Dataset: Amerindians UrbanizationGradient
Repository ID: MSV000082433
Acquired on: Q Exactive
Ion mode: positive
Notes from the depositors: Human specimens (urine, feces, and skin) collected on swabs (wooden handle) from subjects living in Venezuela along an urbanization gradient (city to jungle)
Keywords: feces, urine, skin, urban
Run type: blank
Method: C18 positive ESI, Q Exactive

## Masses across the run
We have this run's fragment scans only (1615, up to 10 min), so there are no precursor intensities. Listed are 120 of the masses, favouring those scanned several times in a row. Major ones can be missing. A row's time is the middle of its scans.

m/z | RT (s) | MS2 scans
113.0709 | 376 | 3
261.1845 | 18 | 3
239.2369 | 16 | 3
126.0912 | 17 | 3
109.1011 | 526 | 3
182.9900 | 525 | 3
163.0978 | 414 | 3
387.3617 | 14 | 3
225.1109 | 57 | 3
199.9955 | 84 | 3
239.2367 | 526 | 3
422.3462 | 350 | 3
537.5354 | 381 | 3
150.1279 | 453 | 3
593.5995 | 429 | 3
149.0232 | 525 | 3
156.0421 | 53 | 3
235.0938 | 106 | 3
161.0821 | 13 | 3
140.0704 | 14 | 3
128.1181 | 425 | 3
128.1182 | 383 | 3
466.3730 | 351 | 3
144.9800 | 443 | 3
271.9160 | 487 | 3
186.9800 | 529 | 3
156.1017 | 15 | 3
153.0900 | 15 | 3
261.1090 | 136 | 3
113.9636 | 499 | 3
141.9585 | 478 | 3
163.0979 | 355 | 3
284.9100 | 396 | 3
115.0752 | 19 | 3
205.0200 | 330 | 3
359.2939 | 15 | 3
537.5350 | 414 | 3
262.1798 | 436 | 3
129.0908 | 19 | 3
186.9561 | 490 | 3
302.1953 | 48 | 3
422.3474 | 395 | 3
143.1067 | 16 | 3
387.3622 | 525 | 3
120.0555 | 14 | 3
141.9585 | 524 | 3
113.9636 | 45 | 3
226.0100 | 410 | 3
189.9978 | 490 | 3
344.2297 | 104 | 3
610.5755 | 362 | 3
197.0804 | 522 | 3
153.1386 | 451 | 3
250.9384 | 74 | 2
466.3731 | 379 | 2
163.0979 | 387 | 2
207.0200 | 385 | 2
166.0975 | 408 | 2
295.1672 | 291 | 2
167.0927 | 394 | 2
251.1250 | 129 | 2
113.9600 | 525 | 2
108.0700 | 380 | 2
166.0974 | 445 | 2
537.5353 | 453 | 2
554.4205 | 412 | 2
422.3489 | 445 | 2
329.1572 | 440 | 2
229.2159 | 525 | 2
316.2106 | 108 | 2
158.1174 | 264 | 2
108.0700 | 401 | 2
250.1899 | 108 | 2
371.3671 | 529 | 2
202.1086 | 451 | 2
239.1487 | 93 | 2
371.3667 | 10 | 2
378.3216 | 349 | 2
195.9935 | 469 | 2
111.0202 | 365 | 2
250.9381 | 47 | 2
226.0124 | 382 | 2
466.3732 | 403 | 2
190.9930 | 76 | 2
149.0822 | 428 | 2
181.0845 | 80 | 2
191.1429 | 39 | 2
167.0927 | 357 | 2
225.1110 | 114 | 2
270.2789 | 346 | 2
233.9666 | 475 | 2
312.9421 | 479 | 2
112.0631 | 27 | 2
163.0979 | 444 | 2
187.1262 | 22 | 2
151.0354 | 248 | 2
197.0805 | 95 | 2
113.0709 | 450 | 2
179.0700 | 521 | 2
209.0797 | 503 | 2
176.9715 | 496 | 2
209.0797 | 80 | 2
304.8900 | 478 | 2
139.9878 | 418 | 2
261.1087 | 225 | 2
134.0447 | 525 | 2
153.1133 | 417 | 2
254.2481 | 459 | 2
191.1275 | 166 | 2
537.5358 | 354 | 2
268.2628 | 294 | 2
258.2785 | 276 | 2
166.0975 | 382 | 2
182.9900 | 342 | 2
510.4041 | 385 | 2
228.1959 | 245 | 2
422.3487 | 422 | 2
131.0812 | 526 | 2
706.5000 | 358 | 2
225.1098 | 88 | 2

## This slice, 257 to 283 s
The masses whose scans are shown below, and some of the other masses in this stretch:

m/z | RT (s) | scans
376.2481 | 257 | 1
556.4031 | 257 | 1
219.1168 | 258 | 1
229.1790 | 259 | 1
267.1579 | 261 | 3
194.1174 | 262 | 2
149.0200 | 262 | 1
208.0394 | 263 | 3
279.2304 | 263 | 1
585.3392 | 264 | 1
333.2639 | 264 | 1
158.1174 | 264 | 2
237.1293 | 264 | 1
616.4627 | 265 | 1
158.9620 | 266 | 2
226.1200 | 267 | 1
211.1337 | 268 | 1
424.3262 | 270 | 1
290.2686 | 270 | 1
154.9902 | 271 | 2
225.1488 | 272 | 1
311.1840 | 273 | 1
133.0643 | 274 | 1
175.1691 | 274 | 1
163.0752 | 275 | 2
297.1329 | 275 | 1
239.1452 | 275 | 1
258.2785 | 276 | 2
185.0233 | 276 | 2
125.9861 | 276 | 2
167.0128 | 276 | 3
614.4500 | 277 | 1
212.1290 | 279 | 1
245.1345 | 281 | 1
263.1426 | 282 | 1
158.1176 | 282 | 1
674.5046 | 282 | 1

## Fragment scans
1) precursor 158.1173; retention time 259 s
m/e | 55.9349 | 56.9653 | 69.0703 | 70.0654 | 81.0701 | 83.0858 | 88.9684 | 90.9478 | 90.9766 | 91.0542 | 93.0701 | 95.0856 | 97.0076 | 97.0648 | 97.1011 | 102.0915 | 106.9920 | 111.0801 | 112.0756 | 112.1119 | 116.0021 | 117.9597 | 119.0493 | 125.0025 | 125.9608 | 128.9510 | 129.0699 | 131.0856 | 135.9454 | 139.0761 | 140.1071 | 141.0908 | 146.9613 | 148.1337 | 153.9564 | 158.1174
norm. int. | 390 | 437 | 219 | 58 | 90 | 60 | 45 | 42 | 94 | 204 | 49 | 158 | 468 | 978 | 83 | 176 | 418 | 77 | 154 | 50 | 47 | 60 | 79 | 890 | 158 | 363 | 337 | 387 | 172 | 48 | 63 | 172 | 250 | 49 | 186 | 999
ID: The ion is C8H16NO2+. A better scan would help confirm this. Much of the strong signal is not assigned to this ion.

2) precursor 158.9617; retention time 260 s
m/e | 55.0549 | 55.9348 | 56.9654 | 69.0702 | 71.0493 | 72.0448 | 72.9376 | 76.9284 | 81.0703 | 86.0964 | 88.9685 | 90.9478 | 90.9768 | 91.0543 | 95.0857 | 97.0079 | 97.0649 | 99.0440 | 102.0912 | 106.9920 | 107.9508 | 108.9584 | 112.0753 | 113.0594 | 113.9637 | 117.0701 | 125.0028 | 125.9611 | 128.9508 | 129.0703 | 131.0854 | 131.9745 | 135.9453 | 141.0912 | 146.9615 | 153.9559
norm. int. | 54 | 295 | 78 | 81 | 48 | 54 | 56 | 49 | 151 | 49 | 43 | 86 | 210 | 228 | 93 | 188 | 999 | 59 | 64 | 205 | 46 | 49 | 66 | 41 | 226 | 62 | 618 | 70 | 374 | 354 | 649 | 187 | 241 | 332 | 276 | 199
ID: Reads as salt cluster ion.

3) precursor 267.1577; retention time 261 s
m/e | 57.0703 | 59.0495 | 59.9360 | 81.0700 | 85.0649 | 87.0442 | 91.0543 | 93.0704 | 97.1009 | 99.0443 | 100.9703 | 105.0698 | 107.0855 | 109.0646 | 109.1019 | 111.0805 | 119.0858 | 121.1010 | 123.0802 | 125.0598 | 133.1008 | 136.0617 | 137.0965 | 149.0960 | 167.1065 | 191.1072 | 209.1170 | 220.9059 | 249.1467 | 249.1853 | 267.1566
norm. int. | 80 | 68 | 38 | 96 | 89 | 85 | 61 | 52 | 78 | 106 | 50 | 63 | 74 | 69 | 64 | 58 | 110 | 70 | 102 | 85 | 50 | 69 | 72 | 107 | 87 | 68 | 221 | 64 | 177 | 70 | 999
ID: Mass differences fit H2O to 249.1467, C6H10O4 to 121.1010. Small ions: 137.0965 C9H13O+, 133.1008 C10H13+, 121.1010 C9H13+, 119.0858 C9H11+, 109.1019 C8H13+, 107.0855 C8H11+, 105.0698 C8H9+, 97.1009 C7H13+, 93.0704 C7H9+, 91.0543 C7H7+, 87.0442 C4H7O2+, 81.0700 C6H9+, 59.0495 C3H7O+, 57.0703 C4H9+. Formula: undetermined. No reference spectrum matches.

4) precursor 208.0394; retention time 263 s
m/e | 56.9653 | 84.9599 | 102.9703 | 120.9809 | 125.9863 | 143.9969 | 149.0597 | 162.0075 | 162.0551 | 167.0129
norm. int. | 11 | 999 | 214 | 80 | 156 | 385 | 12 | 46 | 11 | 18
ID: Reads as calcium adduct ion (CaC7H10N3O2+).

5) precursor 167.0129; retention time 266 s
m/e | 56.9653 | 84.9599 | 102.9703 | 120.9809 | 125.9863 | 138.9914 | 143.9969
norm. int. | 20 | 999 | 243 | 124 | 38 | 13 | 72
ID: Reads as inorganic or metal-containing ion.

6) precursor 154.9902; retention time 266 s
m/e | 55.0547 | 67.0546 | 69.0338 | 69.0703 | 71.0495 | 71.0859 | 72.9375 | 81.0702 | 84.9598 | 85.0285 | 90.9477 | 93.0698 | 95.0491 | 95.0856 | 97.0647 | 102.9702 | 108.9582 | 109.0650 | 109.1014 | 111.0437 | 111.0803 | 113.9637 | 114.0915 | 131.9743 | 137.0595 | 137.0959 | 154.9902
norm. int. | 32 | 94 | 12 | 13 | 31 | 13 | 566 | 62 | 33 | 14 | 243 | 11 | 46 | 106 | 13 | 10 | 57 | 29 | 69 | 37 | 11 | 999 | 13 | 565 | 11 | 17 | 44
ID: Reads as inorganic or metal-containing ion.

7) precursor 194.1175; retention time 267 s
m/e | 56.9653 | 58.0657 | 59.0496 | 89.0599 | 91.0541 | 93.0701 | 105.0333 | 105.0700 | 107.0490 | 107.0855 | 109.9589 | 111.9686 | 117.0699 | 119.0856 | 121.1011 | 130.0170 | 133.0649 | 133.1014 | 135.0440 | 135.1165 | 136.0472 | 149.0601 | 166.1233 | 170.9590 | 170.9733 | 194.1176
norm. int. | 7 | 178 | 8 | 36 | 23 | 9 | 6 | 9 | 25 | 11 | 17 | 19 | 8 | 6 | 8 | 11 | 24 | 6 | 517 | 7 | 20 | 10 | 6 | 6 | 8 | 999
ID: Tentatively (4-carboxyphenyl)methyl-trimethylazanium, C[N+](C)(C)Cc1ccc(C(=O)O)cc1 (C11H16NO2, [M]+).
Peak assignments: 194.1176: precursor; 135.0440: C8H7O2+ (loss of C3H9N); 133.0649: C9H9O+ (loss of C2H7NO); 107.0490: C7H7O+ (loss of C4H9NO); 91.0541: C7H7+; 58.0657: C3H8N+
Possible structures for C11H16NO2 [M]+ (probability): (4-carboxyphenyl)methyl-trimethylazanium, C[N+](C)(C)Cc1ccc(C(=O)O)cc1 56%; (3-carboxyphenyl)methyl-trimethylazanium, C[N+](C)(C)Cc1cccc(C(=O)O)c1 6%; none of these 38%

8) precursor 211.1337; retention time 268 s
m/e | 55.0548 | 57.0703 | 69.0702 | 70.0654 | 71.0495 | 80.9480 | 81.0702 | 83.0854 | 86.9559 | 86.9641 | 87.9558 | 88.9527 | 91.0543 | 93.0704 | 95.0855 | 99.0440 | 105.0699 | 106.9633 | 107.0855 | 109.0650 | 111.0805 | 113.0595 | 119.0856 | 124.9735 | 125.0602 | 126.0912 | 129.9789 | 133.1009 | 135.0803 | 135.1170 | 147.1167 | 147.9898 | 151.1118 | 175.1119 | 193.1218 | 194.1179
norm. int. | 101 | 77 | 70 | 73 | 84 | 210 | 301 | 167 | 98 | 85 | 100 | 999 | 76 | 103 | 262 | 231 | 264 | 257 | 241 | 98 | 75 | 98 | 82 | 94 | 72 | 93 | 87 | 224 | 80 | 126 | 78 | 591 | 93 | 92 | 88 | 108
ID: Likely formula C12H18O3 ([M+H]+, ion C12H19O3+).

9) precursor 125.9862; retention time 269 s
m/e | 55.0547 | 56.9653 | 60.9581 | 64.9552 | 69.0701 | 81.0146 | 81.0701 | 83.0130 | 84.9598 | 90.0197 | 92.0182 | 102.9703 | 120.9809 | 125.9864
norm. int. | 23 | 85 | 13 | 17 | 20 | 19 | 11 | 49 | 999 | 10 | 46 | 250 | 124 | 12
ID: Reads as calcium adduct ion (CaC3H4NO2+).

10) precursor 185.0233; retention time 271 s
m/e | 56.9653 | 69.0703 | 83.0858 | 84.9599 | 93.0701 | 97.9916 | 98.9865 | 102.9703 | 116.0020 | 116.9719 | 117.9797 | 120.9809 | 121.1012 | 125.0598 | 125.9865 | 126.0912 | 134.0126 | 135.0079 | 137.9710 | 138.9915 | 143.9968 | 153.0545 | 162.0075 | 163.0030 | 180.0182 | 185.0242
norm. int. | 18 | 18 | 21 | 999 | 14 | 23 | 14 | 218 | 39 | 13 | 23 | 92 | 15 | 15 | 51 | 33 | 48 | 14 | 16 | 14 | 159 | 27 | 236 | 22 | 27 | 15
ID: Reads as calcium adduct ion (CaC5H9N2O3+).

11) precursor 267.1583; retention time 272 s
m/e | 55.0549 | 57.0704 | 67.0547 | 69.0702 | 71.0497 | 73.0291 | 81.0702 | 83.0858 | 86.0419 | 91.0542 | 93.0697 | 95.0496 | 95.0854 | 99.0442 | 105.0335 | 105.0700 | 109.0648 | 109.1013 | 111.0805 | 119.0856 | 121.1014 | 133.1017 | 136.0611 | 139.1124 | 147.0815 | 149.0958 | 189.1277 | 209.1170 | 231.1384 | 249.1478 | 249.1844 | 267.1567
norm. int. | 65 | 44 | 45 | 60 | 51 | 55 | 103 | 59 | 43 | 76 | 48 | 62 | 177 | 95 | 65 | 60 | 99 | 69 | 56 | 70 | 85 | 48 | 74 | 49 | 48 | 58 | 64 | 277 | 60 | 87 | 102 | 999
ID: Mass differences fit H2O to 249.1478, 2 H2O to 231.1384, C6H10O4 to 121.1014. Candidate ion formulas, none certain: C15H23O4+, score 0.84. Assuming C15H23O4+: fragment formulas: 249.1478 C15H21O3+, 231.1384 C15H19O2+, 209.1170 C12H17O3+, 189.1277 C13H17O+, 149.0958 C10H13O+, 147.0815 C10H11O+, 139.1124 C9H15O+, 133.1017 C10H13+, 121.1014 C9H13+, 119.0856 C9H11+, 111.0805 C7H11O+, 109.1013 C8H13+, 109.0648 C7H9O+, 105.0700 C8H9+, 105.0335 C7H5O+, 99.0442 C5H7O2+, 95.0854 C7H11+, 95.0496 C6H7O+, 93.0697 C7H9+, 91.0542 C7H7+, 83.0858 C6H11+, 81.0702 C6H9+, 73.0291 C3H5O2+, 71.0497 C4H7O+, 69.0702 C5H9+, 67.0547 C5H7+, 57.0704 C4H9+, 55.0549 C4H7+. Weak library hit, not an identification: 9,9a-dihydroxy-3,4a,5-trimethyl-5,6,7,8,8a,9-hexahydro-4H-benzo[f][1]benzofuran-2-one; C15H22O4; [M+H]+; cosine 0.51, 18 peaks. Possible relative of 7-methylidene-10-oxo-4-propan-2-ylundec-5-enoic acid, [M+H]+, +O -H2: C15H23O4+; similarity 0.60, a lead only.

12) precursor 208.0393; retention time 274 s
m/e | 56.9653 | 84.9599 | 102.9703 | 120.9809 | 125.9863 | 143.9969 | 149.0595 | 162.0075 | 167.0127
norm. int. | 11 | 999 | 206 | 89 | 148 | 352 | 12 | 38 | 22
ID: Reads as calcium adduct ion (CaC7H10N3O2+).

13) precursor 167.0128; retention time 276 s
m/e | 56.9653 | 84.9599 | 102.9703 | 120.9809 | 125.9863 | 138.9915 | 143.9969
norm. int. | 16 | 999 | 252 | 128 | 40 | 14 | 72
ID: Reads as inorganic or metal-containing ion.

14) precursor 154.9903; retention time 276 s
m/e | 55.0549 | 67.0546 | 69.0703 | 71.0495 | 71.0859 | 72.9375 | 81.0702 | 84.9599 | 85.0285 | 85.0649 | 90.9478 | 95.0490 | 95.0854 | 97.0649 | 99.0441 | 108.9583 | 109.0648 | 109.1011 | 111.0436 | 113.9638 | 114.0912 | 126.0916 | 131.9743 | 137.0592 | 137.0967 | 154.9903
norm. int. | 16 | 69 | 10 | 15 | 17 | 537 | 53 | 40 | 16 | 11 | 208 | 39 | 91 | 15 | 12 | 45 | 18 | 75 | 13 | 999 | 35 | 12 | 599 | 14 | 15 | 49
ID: Reads as inorganic or metal-containing ion.

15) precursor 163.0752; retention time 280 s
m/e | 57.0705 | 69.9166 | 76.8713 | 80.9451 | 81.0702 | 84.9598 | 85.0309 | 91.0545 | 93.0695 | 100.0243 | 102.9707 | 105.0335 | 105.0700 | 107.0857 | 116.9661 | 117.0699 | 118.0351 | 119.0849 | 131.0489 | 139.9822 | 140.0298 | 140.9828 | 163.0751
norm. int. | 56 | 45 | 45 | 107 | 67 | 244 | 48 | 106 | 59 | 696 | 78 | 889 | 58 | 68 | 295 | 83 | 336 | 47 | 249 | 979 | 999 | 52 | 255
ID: Best ion formula, uncertain: C10H11O2+. Much of the strong signal is not assigned to this ion.

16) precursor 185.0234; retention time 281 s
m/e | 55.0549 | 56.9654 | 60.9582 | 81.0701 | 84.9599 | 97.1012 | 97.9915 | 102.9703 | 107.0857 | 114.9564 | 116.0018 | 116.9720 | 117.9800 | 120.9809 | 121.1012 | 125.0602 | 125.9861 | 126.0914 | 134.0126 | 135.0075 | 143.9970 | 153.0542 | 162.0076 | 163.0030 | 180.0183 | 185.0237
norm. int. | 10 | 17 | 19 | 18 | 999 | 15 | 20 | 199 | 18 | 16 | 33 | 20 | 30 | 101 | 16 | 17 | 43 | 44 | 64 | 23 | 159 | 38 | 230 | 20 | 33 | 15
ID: Reads as calcium adduct ion (CaC5H9N2O3+).

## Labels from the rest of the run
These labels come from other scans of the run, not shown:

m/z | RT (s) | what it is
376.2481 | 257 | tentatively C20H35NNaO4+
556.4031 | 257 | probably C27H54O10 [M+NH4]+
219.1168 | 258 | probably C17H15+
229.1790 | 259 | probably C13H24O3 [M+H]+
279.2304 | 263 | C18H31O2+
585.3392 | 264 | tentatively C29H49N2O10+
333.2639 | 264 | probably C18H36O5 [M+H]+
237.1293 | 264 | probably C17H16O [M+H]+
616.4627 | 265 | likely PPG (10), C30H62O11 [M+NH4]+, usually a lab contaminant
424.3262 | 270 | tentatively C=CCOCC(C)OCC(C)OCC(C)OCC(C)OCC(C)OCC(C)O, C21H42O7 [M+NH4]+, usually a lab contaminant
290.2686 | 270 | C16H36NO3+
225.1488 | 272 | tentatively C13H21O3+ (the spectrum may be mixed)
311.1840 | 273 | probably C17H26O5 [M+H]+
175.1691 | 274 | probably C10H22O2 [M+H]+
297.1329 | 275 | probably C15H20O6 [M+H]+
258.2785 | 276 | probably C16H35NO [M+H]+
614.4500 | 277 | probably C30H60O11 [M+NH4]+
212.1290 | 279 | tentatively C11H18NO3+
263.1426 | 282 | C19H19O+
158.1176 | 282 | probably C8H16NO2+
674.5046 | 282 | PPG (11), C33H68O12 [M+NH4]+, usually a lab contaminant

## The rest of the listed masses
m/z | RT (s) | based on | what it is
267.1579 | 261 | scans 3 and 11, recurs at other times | not assigned (perhaps background, or a peak's tail)
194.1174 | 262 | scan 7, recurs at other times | tentatively (4-carboxyphenyl)methyl-trimethylazanium, C11H16NO2 [M]+, usually a lab contaminant (perhaps background, or a peak's tail)
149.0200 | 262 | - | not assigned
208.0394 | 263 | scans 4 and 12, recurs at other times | probably a calcium adduct ion (perhaps background, or a peak's tail)
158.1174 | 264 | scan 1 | probably C8H16NO2+ (the spectrum may be mixed)
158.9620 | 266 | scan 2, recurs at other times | probably a salt cluster ion (perhaps background, or a peak's tail)
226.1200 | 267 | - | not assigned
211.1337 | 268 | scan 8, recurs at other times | probably C12H18O3 [M+H]+ (perhaps background, or a peak's tail)
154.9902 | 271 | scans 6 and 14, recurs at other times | probably an inorganic or metal-containing ion (perhaps background, or a peak's tail)
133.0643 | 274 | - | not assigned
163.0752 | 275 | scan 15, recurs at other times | tentatively C10H11O2+ (the spectrum may be mixed) (perhaps background, or a peak's tail)
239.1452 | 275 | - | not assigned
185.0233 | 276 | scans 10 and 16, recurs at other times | probably a calcium adduct ion (perhaps background, or a peak's tail)
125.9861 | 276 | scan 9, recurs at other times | probably a calcium adduct ion (perhaps background, or a peak's tail)
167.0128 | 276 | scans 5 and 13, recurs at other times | probably an inorganic or metal-containing ion (perhaps background, or a peak's tail)
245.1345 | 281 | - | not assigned